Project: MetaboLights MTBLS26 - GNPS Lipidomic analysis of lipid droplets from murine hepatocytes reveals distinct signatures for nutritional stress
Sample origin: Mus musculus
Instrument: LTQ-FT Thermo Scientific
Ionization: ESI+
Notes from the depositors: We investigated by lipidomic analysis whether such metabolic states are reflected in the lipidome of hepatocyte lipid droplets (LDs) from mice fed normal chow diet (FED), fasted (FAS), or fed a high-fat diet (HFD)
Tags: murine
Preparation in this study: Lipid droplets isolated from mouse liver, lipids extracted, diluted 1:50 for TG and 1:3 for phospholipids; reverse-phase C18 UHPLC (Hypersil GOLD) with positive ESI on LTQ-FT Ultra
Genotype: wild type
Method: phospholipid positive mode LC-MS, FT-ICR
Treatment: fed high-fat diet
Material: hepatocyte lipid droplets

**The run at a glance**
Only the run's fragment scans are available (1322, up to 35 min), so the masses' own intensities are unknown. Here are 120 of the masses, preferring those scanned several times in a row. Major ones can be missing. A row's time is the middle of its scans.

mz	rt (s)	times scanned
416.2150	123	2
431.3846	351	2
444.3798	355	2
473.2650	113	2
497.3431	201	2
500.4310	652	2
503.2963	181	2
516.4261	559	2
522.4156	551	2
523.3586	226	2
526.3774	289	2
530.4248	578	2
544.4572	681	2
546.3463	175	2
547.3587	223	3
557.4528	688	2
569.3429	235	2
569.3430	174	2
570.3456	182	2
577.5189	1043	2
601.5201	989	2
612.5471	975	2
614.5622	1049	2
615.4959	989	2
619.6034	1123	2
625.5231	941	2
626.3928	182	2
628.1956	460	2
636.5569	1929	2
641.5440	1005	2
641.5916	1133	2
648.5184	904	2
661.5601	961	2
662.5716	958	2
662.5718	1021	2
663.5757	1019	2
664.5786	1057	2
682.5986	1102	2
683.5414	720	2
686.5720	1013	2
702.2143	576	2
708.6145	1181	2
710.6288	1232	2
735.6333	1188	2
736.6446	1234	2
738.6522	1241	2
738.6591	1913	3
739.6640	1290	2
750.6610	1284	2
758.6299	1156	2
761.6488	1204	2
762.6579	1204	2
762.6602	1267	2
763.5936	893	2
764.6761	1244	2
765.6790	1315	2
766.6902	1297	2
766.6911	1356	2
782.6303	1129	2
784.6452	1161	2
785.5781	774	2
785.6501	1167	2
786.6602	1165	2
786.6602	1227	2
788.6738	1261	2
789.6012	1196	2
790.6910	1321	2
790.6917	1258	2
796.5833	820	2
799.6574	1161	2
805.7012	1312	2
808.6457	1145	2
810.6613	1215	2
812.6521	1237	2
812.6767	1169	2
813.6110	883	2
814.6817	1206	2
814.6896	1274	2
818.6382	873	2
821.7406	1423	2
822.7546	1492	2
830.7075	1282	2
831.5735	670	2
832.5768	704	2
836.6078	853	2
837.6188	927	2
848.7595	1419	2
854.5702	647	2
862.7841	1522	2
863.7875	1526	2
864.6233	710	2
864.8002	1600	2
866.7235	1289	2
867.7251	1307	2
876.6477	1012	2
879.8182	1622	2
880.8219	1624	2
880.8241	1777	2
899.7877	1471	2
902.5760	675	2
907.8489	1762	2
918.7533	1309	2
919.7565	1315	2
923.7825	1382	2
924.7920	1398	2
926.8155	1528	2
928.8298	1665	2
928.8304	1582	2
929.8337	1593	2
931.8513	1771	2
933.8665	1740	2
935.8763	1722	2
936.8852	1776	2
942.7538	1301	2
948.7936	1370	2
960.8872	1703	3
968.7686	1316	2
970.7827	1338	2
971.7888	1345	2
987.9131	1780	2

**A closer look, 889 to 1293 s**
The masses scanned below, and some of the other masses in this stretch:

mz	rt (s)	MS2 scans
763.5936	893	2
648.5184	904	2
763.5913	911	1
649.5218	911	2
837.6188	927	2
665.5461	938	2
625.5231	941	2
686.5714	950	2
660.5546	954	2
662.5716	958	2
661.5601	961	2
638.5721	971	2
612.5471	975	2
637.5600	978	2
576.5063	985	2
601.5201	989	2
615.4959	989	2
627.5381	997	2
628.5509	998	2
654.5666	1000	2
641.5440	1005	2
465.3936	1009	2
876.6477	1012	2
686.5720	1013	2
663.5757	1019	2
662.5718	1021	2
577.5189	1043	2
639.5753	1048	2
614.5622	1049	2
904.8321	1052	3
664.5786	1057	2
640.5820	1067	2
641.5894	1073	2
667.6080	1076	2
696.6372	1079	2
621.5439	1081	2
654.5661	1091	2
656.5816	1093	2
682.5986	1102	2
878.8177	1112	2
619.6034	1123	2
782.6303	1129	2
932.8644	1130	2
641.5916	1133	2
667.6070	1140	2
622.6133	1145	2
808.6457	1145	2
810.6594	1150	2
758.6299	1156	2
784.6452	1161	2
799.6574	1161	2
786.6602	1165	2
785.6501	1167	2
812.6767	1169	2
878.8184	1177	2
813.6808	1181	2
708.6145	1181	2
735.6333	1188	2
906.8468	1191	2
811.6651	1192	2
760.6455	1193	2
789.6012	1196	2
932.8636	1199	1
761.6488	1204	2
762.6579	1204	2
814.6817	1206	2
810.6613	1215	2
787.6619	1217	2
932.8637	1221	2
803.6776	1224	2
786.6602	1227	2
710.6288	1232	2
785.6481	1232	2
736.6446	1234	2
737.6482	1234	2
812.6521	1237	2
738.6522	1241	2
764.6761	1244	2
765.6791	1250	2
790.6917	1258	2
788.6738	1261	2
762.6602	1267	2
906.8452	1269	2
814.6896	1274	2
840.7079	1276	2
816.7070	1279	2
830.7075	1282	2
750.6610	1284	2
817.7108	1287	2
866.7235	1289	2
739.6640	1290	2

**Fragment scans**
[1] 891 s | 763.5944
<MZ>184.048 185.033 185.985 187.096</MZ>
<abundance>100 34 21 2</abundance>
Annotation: A weak lead: PC 33:1, C41H80NO8P, [M+NH4]+. This scan alone may not settle the call.

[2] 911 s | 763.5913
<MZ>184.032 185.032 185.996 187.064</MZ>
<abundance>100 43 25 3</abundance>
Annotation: A weak lead: PC 33:1, C41H80NO8P, [M+NH4]+. This scan alone may not settle the call.
Peak assignments: 185.032: C3H10N2O5P+ | 185.996: C6H5NO4P+

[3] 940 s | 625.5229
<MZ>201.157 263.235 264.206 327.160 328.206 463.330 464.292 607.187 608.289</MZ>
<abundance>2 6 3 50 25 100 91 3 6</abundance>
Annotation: Best ion formula, uncertain: C41H69O4+. Some main peaks are unassigned, so the spectrum may be mixed.

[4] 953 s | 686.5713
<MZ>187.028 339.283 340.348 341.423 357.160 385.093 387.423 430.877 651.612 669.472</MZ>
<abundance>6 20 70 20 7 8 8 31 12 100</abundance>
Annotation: Best ion formula, uncertain: C43H76NO5+. Some main peaks are unassigned, so the spectrum may be mixed.

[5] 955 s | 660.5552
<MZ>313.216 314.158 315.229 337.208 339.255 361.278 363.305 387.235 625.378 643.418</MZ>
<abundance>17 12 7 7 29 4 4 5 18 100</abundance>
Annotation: Best ion formula, uncertain: C41H74NO5+. This scan alone may not settle the call. Some main peaks are unassigned, so the spectrum may be mixed.

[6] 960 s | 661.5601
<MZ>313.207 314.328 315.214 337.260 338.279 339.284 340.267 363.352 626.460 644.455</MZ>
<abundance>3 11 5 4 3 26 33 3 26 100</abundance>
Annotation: Best ion formula, uncertain: C41H74NO5+. What was isolated is the M+1 isotope of that ion.

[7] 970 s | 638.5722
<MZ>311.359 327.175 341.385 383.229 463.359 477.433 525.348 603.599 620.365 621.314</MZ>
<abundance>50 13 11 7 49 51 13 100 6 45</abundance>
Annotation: Best ion formula, uncertain: C39H76NO5+. This scan alone may not settle the call. Some main peaks are unassigned, so the spectrum may be mixed.

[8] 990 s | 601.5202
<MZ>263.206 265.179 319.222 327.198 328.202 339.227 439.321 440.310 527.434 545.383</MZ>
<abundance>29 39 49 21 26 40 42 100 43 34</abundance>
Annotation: Best ion formula, uncertain: C39H69O4+. Some main peaks are unassigned, so the spectrum may be mixed.

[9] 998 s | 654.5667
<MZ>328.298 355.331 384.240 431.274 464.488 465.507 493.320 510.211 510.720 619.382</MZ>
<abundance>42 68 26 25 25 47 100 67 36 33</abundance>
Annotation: Best ion formula, uncertain: C39H76NO6+. This scan alone may not settle the call. Some main peaks are unassigned, so the spectrum may be mixed.

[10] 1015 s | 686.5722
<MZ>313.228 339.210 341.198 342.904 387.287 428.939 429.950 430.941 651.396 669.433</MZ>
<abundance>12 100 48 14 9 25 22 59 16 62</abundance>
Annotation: Best ion formula, uncertain: C43H76NO5+. Some main peaks are unassigned, so the spectrum may be mixed.

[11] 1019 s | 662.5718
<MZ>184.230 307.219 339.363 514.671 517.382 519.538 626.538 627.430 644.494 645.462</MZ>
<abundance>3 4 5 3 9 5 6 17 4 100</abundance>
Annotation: Best ion formula, uncertain: C41H76NO5+. This scan alone may not settle the call. Some main peaks are unassigned, so the spectrum may be mixed.

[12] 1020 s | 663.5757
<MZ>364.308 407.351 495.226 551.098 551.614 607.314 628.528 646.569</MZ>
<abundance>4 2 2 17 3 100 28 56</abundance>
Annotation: Best ion formula, uncertain: C41H76NO5+. What was isolated is the M+1 isotope of that ion.

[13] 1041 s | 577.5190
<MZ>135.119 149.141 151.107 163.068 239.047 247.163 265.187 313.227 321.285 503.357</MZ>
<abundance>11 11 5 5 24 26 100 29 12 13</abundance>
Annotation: Best ion formula, uncertain: C37H69O4+. Some main peaks are unassigned, so the spectrum may be mixed.

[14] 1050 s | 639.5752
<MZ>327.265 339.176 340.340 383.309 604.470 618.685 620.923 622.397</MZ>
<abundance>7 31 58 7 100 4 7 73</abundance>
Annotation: Best ion formula, uncertain: C39H76NO5+. What was isolated is the M+1 isotope of that ion.

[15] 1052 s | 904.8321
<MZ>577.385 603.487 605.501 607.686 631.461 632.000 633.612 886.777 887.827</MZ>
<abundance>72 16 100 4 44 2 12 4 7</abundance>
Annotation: Best ion formula, uncertain: C57H110NO6+. Some main peaks are unassigned, so the spectrum may be mixed.

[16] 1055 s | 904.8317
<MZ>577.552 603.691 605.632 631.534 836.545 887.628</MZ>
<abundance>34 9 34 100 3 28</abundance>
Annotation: Best ion formula, uncertain: C57H110NO6+. This scan alone may not settle the call. Some main peaks are unassigned, so the spectrum may be mixed.

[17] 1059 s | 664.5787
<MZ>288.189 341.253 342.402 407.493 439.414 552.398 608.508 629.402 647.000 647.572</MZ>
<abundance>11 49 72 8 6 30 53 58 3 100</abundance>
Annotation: Best ion formula, uncertain: C41H76NO5+. What was isolated is the M+2 isotope of that ion.

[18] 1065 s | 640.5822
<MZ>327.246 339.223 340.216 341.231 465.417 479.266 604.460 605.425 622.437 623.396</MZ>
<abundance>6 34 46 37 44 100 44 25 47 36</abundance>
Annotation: Best ion formula, uncertain: C39H78NO5+. This scan alone may not settle the call. Some main peaks are unassigned, so the spectrum may be mixed.

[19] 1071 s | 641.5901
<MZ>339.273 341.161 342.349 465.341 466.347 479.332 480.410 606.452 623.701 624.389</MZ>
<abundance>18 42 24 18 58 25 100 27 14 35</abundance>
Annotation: Best ion formula, uncertain: C39H78NO5+. What was isolated is the M+1 isotope of that ion.

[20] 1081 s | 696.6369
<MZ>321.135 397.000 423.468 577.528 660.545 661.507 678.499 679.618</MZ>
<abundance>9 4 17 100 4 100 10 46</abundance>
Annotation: Reads as inorganic or metal-containing ion.

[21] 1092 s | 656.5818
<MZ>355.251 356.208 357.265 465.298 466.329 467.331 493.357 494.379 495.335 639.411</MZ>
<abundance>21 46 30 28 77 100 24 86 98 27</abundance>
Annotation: Best ion formula, uncertain: C39H78NO6+. This scan alone may not settle the call. Some main peaks are unassigned, so the spectrum may be mixed.

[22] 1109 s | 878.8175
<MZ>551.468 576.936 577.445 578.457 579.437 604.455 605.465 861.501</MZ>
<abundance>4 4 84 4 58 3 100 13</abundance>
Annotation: Best ion formula, uncertain: C55H108NO6+. Some main peaks are unassigned, so the spectrum may be mixed.

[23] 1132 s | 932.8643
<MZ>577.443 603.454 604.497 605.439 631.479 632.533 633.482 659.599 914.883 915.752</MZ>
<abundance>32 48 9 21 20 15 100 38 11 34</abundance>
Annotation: Best ion formula, uncertain: C59H114NO6+. Some main peaks are unassigned, so the spectrum may be mixed.

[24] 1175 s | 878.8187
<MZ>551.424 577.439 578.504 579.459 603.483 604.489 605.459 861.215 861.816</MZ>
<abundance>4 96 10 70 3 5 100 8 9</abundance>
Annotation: Best ion formula, uncertain: C55H108NO6+. Some main peaks are unassigned, so the spectrum may be mixed.

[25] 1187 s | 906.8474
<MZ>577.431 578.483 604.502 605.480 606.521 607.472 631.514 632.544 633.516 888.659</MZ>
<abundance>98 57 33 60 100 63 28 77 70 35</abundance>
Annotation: Ion C57H112NO6+, likely [M+NH4]+ of C57H108O6; structure open. Some main peaks are unassigned, so the spectrum may be mixed.

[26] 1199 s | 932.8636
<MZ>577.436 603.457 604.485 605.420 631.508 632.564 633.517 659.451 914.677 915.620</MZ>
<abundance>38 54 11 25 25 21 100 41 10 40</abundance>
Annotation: Best ion formula, uncertain: C59H114NO6+. Some main peaks are unassigned, so the spectrum may be mixed.

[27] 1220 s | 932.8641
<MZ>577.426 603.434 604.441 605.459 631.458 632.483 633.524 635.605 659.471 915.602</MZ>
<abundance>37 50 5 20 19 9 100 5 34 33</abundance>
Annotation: Best ion formula, uncertain: C59H114NO6+. Some main peaks are unassigned, so the spectrum may be mixed.

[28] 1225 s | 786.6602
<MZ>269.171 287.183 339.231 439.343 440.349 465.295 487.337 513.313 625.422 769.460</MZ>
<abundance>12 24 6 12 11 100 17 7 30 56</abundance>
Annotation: Best ion formula, uncertain: C49H88NO6+. This scan alone may not settle the call. Some main peaks are unassigned, so the spectrum may be mixed.

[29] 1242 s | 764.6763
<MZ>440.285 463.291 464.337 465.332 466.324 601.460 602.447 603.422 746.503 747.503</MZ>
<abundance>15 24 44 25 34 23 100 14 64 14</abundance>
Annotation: Best ion formula, uncertain: C47H90NO6+. This scan alone may not settle the call. Some main peaks are unassigned, so the spectrum may be mixed.

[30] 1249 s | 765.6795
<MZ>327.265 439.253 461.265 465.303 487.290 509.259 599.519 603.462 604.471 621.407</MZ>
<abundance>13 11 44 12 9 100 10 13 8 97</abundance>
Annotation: Best ion formula, uncertain: C47H90NO6+. What was isolated is the M+1 isotope of that ion.

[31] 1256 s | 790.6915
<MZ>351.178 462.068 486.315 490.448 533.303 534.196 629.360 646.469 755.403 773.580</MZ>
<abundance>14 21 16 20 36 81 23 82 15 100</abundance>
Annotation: Best ion formula, uncertain: C49H92NO6+. This scan alone may not settle the call. Some main peaks are unassigned, so the spectrum may be mixed.

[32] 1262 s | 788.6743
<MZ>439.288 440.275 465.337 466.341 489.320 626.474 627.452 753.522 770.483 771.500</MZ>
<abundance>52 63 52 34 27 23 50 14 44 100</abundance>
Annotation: Best ion formula, uncertain: C49H90NO6+. This scan alone may not settle the call. Some main peaks are unassigned, so the spectrum may be mixed.

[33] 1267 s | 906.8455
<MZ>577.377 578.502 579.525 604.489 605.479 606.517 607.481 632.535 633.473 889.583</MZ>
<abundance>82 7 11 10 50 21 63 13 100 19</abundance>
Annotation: Best ion formula, uncertain: C57H112NO6+. Some main peaks are unassigned, so the spectrum may be mixed.

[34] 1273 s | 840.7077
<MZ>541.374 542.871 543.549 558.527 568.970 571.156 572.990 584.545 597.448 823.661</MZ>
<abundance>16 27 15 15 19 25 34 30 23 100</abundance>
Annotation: Best ion formula, uncertain: C53H94NO6+. This scan alone may not settle the call.

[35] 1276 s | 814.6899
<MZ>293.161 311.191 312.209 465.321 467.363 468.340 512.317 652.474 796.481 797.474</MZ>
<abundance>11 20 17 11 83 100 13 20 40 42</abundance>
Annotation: Best ion formula, uncertain: C51H92NO6+. This scan alone may not settle the call. Some main peaks are unassigned, so the spectrum may be mixed.

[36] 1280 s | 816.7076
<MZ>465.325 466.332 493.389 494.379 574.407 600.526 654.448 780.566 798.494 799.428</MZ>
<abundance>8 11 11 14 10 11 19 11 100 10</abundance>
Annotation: Best ion formula, uncertain: C51H94NO6+. This scan alone may not settle the call. Some main peaks are unassigned, so the spectrum may be mixed.

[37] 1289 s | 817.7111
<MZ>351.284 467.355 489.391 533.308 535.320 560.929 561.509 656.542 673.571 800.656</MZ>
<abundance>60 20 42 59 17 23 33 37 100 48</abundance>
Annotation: Best ion formula, uncertain: C51H94NO6+. What was isolated is the M+1 isotope of that ion.

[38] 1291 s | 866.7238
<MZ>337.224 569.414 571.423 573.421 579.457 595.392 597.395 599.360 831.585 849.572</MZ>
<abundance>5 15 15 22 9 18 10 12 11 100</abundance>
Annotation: Best ion formula, uncertain: C55H96NO6+. Some main peaks are unassigned, so the spectrum may be mixed.

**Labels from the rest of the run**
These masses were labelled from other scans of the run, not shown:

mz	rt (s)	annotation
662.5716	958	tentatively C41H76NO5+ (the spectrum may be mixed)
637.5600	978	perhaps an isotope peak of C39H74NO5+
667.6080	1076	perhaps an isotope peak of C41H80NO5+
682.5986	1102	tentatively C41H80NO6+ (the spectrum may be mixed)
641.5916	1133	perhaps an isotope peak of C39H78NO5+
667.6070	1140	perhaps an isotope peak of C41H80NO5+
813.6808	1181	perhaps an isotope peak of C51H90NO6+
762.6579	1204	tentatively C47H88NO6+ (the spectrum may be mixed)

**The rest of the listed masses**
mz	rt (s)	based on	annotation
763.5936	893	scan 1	tentatively PC 33:1, C41H80NO8P [M+NH4]+
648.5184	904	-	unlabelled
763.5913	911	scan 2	tentatively PC 33:1, C41H80NO8P [M+NH4]+
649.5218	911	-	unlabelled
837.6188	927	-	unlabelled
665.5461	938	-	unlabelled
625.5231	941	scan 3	tentatively C41H69O4+ (the spectrum may be mixed)
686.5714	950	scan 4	tentatively C43H76NO5+ (the spectrum may be mixed)
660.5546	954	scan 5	tentatively C41H74NO5+ (the spectrum may be mixed)
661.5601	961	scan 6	perhaps an isotope peak of C41H74NO5+
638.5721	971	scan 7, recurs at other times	tentatively C39H76NO5+ (the spectrum may be mixed) (perhaps background, or a peak's tail)
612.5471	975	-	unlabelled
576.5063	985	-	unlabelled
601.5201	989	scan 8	tentatively C39H69O4+ (the spectrum may be mixed)
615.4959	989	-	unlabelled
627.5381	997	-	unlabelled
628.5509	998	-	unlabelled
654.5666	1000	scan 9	tentatively C39H76NO6+ (the spectrum may be mixed)
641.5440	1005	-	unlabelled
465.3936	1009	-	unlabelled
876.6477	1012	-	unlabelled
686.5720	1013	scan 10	tentatively C43H76NO5+ (the spectrum may be mixed)
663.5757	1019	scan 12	perhaps an isotope peak of C41H76NO5+
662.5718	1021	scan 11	tentatively C41H76NO5+ (the spectrum may be mixed)
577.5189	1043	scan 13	tentatively C37H69O4+ (the spectrum may be mixed)
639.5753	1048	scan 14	perhaps an isotope peak of C39H76NO5+
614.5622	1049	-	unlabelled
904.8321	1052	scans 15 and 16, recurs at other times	tentatively C57H110NO6+ (the spectrum may be mixed) (perhaps background, or a peak's tail)
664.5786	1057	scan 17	perhaps an isotope peak of C41H76NO5+
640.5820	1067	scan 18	tentatively C39H78NO5+ (the spectrum may be mixed)
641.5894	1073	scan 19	perhaps an isotope peak of C39H78NO5+
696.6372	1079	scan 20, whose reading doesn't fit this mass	unlabelled
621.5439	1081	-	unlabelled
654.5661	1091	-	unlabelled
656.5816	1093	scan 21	tentatively C39H78NO6+ (the spectrum may be mixed)
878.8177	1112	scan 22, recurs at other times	tentatively C55H108NO6+ (the spectrum may be mixed) (perhaps background, or a peak's tail)
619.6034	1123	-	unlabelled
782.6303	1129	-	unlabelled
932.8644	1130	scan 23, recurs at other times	tentatively C59H114NO6+ (the spectrum may be mixed) (perhaps background, or a peak's tail)
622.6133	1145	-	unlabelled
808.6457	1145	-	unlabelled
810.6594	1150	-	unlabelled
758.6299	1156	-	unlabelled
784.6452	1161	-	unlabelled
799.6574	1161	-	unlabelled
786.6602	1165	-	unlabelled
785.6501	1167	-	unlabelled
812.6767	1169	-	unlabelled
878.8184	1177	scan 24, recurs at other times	tentatively C55H108NO6+ (the spectrum may be mixed) (perhaps background, or a peak's tail)
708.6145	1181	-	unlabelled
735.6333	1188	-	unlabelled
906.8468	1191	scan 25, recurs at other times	probably C57H108O6 [M+NH4]+ (the spectrum may be mixed) (perhaps background, or a peak's tail)
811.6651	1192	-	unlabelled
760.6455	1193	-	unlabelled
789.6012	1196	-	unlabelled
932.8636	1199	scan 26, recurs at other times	tentatively C59H114NO6+ (the spectrum may be mixed) (perhaps background, or a peak's tail)
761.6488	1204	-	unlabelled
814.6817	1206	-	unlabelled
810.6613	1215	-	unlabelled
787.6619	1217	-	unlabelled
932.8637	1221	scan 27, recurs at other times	tentatively C59H114NO6+ (the spectrum may be mixed) (perhaps background, or a peak's tail)
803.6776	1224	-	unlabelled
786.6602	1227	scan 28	tentatively C49H88NO6+ (the spectrum may be mixed)
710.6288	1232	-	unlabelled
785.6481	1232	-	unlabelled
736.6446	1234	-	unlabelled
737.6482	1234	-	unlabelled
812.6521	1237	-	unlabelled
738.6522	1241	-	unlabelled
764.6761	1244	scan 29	tentatively C47H90NO6+ (the spectrum may be mixed)
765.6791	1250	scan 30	perhaps an isotope peak of C47H90NO6+
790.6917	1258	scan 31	tentatively C49H92NO6+ (the spectrum may be mixed)
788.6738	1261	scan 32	tentatively C49H90NO6+ (the spectrum may be mixed)
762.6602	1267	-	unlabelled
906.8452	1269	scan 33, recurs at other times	tentatively C57H112NO6+ (the spectrum may be mixed) (perhaps background, or a peak's tail)
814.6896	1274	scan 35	tentatively C51H92NO6+ (the spectrum may be mixed)
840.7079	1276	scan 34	tentatively C53H94NO6+
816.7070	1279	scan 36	tentatively C51H94NO6+ (the spectrum may be mixed)
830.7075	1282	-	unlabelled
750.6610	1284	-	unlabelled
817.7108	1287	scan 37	perhaps an isotope peak of C51H94NO6+
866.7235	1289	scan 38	tentatively C55H96NO6+ (the spectrum may be mixed)
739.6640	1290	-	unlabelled